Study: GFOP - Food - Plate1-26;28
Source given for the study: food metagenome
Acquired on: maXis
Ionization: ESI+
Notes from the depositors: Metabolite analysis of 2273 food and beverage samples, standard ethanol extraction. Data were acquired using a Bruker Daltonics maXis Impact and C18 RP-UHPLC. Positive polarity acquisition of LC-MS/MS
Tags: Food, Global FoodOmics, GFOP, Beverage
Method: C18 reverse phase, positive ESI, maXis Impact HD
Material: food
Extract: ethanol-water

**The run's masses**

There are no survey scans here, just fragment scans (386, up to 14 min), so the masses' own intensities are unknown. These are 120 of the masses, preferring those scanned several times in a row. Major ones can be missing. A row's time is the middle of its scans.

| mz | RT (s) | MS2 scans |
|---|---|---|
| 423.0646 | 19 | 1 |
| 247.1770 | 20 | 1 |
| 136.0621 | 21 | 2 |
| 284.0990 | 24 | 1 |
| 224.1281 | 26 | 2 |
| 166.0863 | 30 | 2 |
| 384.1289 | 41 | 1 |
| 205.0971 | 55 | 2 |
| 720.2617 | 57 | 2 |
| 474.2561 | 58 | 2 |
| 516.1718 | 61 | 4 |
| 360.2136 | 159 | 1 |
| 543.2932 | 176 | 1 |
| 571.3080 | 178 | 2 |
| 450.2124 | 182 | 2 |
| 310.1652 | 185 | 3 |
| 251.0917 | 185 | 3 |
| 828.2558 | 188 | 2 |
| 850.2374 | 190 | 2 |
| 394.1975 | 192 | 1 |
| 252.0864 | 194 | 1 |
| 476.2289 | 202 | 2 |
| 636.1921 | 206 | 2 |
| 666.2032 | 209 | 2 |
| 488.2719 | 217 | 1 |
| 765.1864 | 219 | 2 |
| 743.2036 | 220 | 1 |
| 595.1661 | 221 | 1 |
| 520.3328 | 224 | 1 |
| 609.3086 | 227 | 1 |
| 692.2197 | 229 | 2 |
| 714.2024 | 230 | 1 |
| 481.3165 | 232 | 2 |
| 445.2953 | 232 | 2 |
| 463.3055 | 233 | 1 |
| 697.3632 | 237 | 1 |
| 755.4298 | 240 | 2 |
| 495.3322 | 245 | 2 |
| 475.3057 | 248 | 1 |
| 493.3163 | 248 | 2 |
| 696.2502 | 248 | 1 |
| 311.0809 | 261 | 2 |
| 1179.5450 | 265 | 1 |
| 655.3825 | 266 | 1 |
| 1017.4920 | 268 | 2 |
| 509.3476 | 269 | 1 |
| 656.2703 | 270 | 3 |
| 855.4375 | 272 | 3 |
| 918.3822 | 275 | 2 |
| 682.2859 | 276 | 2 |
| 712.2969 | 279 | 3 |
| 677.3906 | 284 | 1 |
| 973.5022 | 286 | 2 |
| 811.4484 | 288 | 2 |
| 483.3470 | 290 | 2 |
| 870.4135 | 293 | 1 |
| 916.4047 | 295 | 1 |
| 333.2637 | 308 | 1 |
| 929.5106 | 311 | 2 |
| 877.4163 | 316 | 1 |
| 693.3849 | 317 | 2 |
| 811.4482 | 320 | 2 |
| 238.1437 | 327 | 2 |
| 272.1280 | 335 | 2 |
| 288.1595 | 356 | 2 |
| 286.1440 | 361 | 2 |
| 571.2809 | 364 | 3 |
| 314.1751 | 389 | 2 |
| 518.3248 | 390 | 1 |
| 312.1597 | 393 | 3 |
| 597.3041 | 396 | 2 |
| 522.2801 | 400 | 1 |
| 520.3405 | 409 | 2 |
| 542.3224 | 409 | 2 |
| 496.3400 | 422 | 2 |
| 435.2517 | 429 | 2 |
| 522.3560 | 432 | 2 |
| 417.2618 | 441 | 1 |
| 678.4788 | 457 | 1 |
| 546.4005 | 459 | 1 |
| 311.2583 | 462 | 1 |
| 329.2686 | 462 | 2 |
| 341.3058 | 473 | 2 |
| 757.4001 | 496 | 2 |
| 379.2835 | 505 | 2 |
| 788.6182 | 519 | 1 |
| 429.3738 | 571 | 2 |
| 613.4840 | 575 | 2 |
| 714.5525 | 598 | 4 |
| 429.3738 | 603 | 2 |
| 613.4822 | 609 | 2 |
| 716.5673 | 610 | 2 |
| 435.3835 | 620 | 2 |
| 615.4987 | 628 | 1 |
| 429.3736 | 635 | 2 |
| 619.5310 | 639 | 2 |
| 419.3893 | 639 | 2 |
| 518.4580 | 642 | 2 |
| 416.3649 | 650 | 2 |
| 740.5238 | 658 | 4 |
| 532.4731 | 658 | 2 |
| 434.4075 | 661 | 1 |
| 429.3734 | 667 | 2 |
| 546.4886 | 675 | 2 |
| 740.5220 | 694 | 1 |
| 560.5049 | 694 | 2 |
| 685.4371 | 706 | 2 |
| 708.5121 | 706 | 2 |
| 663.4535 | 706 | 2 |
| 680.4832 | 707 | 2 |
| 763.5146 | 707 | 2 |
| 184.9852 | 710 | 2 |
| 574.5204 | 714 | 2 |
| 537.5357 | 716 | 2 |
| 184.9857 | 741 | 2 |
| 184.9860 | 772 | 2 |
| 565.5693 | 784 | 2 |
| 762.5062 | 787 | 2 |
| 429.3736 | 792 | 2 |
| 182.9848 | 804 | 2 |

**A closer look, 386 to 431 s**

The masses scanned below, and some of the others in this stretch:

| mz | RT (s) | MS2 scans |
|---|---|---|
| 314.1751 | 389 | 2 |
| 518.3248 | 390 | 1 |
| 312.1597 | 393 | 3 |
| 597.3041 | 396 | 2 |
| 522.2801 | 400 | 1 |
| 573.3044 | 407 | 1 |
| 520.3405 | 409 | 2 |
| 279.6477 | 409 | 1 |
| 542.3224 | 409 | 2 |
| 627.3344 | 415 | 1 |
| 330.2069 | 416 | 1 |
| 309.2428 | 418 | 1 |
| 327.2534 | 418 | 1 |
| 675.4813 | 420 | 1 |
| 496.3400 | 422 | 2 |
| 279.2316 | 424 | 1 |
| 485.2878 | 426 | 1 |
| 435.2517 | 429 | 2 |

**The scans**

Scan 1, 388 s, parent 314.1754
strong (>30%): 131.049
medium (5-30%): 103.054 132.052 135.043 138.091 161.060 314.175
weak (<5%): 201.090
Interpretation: Ion formula C19H24NO3+; adduct and structure open. (p = 1.00).
Fragment ions: 314.175 C19H24NO3+ precursor; 201.090 C13H13O2+; 161.060 C10H9O2+; 138.091 C8H12NO+; 135.043 C8H7O2+; 131.049 C9H7O+; 103.054 C8H7+

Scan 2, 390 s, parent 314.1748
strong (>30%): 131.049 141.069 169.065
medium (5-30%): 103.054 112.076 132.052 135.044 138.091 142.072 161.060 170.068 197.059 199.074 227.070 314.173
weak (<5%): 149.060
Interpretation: Ion formula C19H24NO3+; adduct and structure open. (p = 1.00).
Fragment ions: 314.173 C19H24NO3+ precursor; 227.070 C14H11O3+ loss of C5H13N; 199.074 C13H11O2+; 197.059 C13H9O2+; 169.065 C12H9O+; 161.060 C10H9O2+; 149.060 C9H9O2+; 141.069 C11H9+; 138.091 C8H12NO+; 135.044 C8H7O2+; 131.049 C9H7O+; 112.076 C6H10NO+; 103.054 C8H7+

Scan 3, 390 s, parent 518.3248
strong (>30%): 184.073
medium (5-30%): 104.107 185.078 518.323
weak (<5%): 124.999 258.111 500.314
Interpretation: Lipid: LPC 18:3 (C26H48NO7P, [M+H]+). Double-bond position and branching are not determined.
Fragment ions: 518.323 C26H49NO7P+ precursor; 500.314 C26H47NO6P+ loss of H2O; 258.111 C8H21NO6P+; 184.073 C5H15NO4P+; 124.999 C2H6O4P+; 104.107 C5H14NO+

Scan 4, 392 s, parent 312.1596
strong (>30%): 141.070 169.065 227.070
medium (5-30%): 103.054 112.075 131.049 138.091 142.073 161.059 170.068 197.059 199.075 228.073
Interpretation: Ion formula C19H22NO3+; adduct and structure open. (p = 1.00). Likely class: Benzodioxoles.
Fragment ions: 227.070 C14H11O3+ loss of C5H11N; 199.075 C13H11O2+; 197.059 C13H9O2+; 169.065 C12H9O+; 161.059 C10H9O2+; 141.070 C11H9+; 138.091 C8H12NO+; 131.049 C9H7O+; 112.075 C6H10NO+; 103.054 C8H7+

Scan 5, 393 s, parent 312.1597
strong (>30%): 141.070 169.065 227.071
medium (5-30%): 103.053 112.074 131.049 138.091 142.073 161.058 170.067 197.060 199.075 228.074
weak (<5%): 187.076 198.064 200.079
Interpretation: Ion formula C19H22NO3+; adduct and structure open. (p = 1.00).
Fragment ions: 227.071 C14H11O3+ loss of C5H11N; 199.075 C13H11O2+; 197.060 C13H9O2+; 187.076 C12H11O2+; 169.065 C12H9O+; 141.070 C11H9+; 138.091 C8H12NO+; 131.049 C9H7O+

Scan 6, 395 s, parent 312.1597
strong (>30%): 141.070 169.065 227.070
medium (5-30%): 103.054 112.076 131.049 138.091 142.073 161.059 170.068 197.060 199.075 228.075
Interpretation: Ion formula C19H22NO3+; adduct and structure open. (p = 1.00).
Fragment ions: 227.070 C14H11O3+ loss of C5H11N; 199.075 C13H11O2+; 197.060 C13H9O2+; 169.065 C12H9O+; 141.070 C11H9+; 138.091 C8H12NO+; 131.049 C9H7O+; 112.076 C6H10NO+; 103.054 C8H7+

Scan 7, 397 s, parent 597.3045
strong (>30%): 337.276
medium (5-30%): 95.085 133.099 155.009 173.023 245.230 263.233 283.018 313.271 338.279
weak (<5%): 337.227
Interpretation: Ion formula C27H50O12P+; adduct and structure open. This scan alone may not settle the call.

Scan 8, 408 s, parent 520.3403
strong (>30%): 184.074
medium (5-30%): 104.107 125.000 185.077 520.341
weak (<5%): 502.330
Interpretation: Level 3: LPC 18:2 | C26H50NO7P | [M+H]+.
Fragment ions: 520.341 C26H51NO7P+ precursor; 502.330 C26H49NO6P+ loss of H2O; 184.074 C5H15NO4P+; 125.000 C2H6O4P+; 104.107 C5H14NO+

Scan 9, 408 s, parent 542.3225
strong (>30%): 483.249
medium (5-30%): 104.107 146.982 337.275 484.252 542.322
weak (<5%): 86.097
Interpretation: Elutes with scan 8, and together they fit one molecule, C26H50NO7P, as [M+H]+ there and [M+Na]+ here. So this ion is probably C26H50NNaO7P+.
Fragment ions: 542.322 C26H50NNaO7P+ precursor; 483.249 C23H41NaO7P+ loss of C3H9N; 337.275 C21H37O3+; 146.982 C2H5NaO4P+; 104.107 C5H14NO+; 86.097 C5H12N+

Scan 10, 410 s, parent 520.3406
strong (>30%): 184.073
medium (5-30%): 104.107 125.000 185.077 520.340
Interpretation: LPC 18:2, C26H50NO7P, [M+H]+; lysophosphatidylcholine by its class-specific fragments.
Fragment ions: 520.340 C26H51NO7P+ precursor; 184.073 C5H15NO4P+; 125.000 C2H6O4P+; 104.107 C5H14NO+

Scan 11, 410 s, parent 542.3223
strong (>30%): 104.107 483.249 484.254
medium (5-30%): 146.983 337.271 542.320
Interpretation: Elutes with scan 8, and together they fit one molecule, C26H50NO7P, as [M+H]+ there and [M+Na]+ here. That would make the ion C26H50NNaO7P+.
Fragment ions: 542.320 C26H50NNaO7P+ precursor; 483.249 C23H41NaO7P+ loss of C3H9N; 337.271 C19H38NaO3+; 146.983 C2H5NaO4P+; 104.107 C5H14NO+

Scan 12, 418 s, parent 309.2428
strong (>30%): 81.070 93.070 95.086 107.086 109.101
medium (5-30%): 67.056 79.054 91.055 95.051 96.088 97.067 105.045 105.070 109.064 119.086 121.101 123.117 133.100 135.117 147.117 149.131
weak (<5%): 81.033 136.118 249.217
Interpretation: Ion formula C19H33O3+; adduct and structure open. (p = 1.00).
Possible structures for C19H34O4 [M+H-H2O]+ (probability): Avocadyne Acetate, C#CCCCCCCCCCCCC(O)CC(O)COC(C)=O 11%; none of these 89%
Fragment ions: 147.117 C11H15+; 135.117 C10H15+; 123.117 C9H15+; 121.101 C9H13+; 119.086 C9H11+; 109.101 C8H13+; 109.064 C7H9O+; 107.086 C8H11+; 105.070 C8H9+; 95.086 C7H11+; 93.070 C7H9+; 91.055 C7H7+; 81.070 C6H9+; 81.033 C5H5O+; 79.054 C6H7+

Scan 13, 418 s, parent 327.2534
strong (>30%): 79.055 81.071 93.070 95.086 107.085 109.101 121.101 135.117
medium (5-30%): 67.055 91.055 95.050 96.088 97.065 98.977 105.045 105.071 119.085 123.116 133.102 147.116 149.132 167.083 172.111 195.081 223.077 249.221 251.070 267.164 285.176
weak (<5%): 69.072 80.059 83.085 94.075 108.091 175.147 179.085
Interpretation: Likely formula C19H34O4 ([M+H]+, ion C19H35O4+). (p = 0.80). Likely class: Fatty Acyls.
Fragment ions: 249.221 C17H29O+ loss of C2H6O3; 175.147 C13H19+; 149.132 C11H17+; 147.116 C11H15+; 135.117 C10H15+; 133.102 C10H13+; 123.116 C9H15+; 121.101 C9H13+; 119.085 C9H11+; 109.101 C8H13+; 107.085 C8H11+; 105.071 C8H9+; 97.065 C6H9O+; 95.086 C7H11+; 95.050 C6H7O+; 93.070 C7H9+; 91.055 C7H7+; 83.085 C6H11+; 81.071 C6H9+; 79.055 C6H7+; 67.055 C5H7+

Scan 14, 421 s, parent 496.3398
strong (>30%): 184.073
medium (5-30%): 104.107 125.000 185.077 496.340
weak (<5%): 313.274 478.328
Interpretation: LPC 16:0, C24H50NO7P, [M+H]+; lysophosphatidylcholine by its class-specific fragments.
Fragment ions: 496.340 C24H51NO7P+ precursor; 478.328 C24H49NO6P+ loss of H2O; 313.274 C19H37O3+; 184.073 C5H15NO4P+; 125.000 C2H6O4P+; 104.107 C5H14NO+

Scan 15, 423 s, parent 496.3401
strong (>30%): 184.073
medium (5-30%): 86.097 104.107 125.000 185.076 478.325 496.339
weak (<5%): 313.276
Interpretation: lysophosphatidylcholine; LPC 16:0; C24H50NO7P; [M+H]+.
Fragment ions: 496.339 C24H51NO7P+ precursor; 184.073 C5H15NO4P+; 125.000 C2H6O4P+; 104.107 C5H14NO+; 86.097 C5H12N+

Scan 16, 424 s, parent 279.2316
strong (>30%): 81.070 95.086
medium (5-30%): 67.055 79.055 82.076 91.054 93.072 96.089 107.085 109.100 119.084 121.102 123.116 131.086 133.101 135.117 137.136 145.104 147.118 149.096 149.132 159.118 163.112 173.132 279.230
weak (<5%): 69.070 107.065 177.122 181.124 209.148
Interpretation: Ion formula C18H31O2+; adduct and structure open. (p = 1.00).
Fragment ions: 279.230 C18H31O2+ precursor; 163.112 C11H15O+; 149.132 C11H17+; 149.096 C10H13O+; 147.118 C11H15+; 135.117 C10H15+; 133.101 C10H13+; 131.086 C10H11+; 123.116 C9H15+; 121.102 C9H13+; 107.085 C8H11+; 95.086 C7H11+; 91.054 C7H7+; 81.070 C6H9+; 79.055 C6H7+; 69.070 C5H9+; 67.055 C5H7+

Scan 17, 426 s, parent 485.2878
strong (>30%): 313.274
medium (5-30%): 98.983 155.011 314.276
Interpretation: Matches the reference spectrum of LPG 16:0: C22H45O9P, ion [M+H]+.
Fragment ions: 313.274 C19H37O3+; 155.011 C3H8O5P+

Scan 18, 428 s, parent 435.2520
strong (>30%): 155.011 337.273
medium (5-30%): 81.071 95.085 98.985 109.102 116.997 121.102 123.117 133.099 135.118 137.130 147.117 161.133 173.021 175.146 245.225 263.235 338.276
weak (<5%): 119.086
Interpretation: Tentatively the lipid LPA 18:2 (C21H39O7P, [M+H]+). (p = 0.58).
Fragment ions: 337.273 C21H37O3+ loss of H3PO4; 245.225 C18H29+; 173.021 C3H10O6P+; 161.133 C12H17+; 147.117 C11H15+; 123.117 C9H15+; 121.102 C9H13+; 119.086 C9H11+; 109.102 C8H13+; 98.985 H4O4P+; 95.085 C7H11+; 81.071 C6H9+

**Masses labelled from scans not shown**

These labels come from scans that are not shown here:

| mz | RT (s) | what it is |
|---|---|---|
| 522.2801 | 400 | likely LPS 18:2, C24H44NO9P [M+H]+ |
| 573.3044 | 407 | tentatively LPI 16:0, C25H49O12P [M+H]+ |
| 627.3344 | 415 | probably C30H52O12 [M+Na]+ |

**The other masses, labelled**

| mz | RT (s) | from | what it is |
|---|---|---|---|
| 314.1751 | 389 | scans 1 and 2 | C19H24NO3+ |
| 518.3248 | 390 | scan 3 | LPC 18:3, C26H48NO7P [M+H]+ |
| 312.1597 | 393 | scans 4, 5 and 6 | C19H22NO3+ |
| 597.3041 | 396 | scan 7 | probably C27H50O12P+ |
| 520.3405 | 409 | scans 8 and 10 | LPC 18:2, C26H50NO7P [M+H]+ |
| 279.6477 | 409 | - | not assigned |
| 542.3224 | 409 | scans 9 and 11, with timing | probably [M+Na]+ of the molecule that gives 520.3405 (LPC 18:2) |
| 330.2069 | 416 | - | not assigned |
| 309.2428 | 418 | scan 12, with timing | probably [M+H-H2O]+ of the molecule that gives 327.2534 (C19H34O4) |
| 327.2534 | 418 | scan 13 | probably C19H34O4 [M+H]+ |
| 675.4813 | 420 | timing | probably [2M+Na]+ of the molecule that gives 327.2534 (C19H34O4) |
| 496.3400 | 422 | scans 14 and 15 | LPC 16:0, C24H50NO7P [M+H]+ |
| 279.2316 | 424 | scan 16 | C18H31O2+ |
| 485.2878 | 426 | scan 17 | putatively LPG 16:0, C22H45O9P [M+H]+ |
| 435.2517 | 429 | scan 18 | tentatively LPA 18:2, C21H39O7P [M+H]+ |

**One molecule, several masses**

- At 409 s, 2 masses probably come from one molecule, LPC 18:2 (C26H50NO7P): 520.3405 [M+H]+ and 542.3224 [M+Na]+.
- At 418 s, 3 masses probably come from one molecule, C19H34O4: 327.2534 [M+H]+, 309.2428 [M+H-H2O]+ and 675.4813 [2M+Na]+.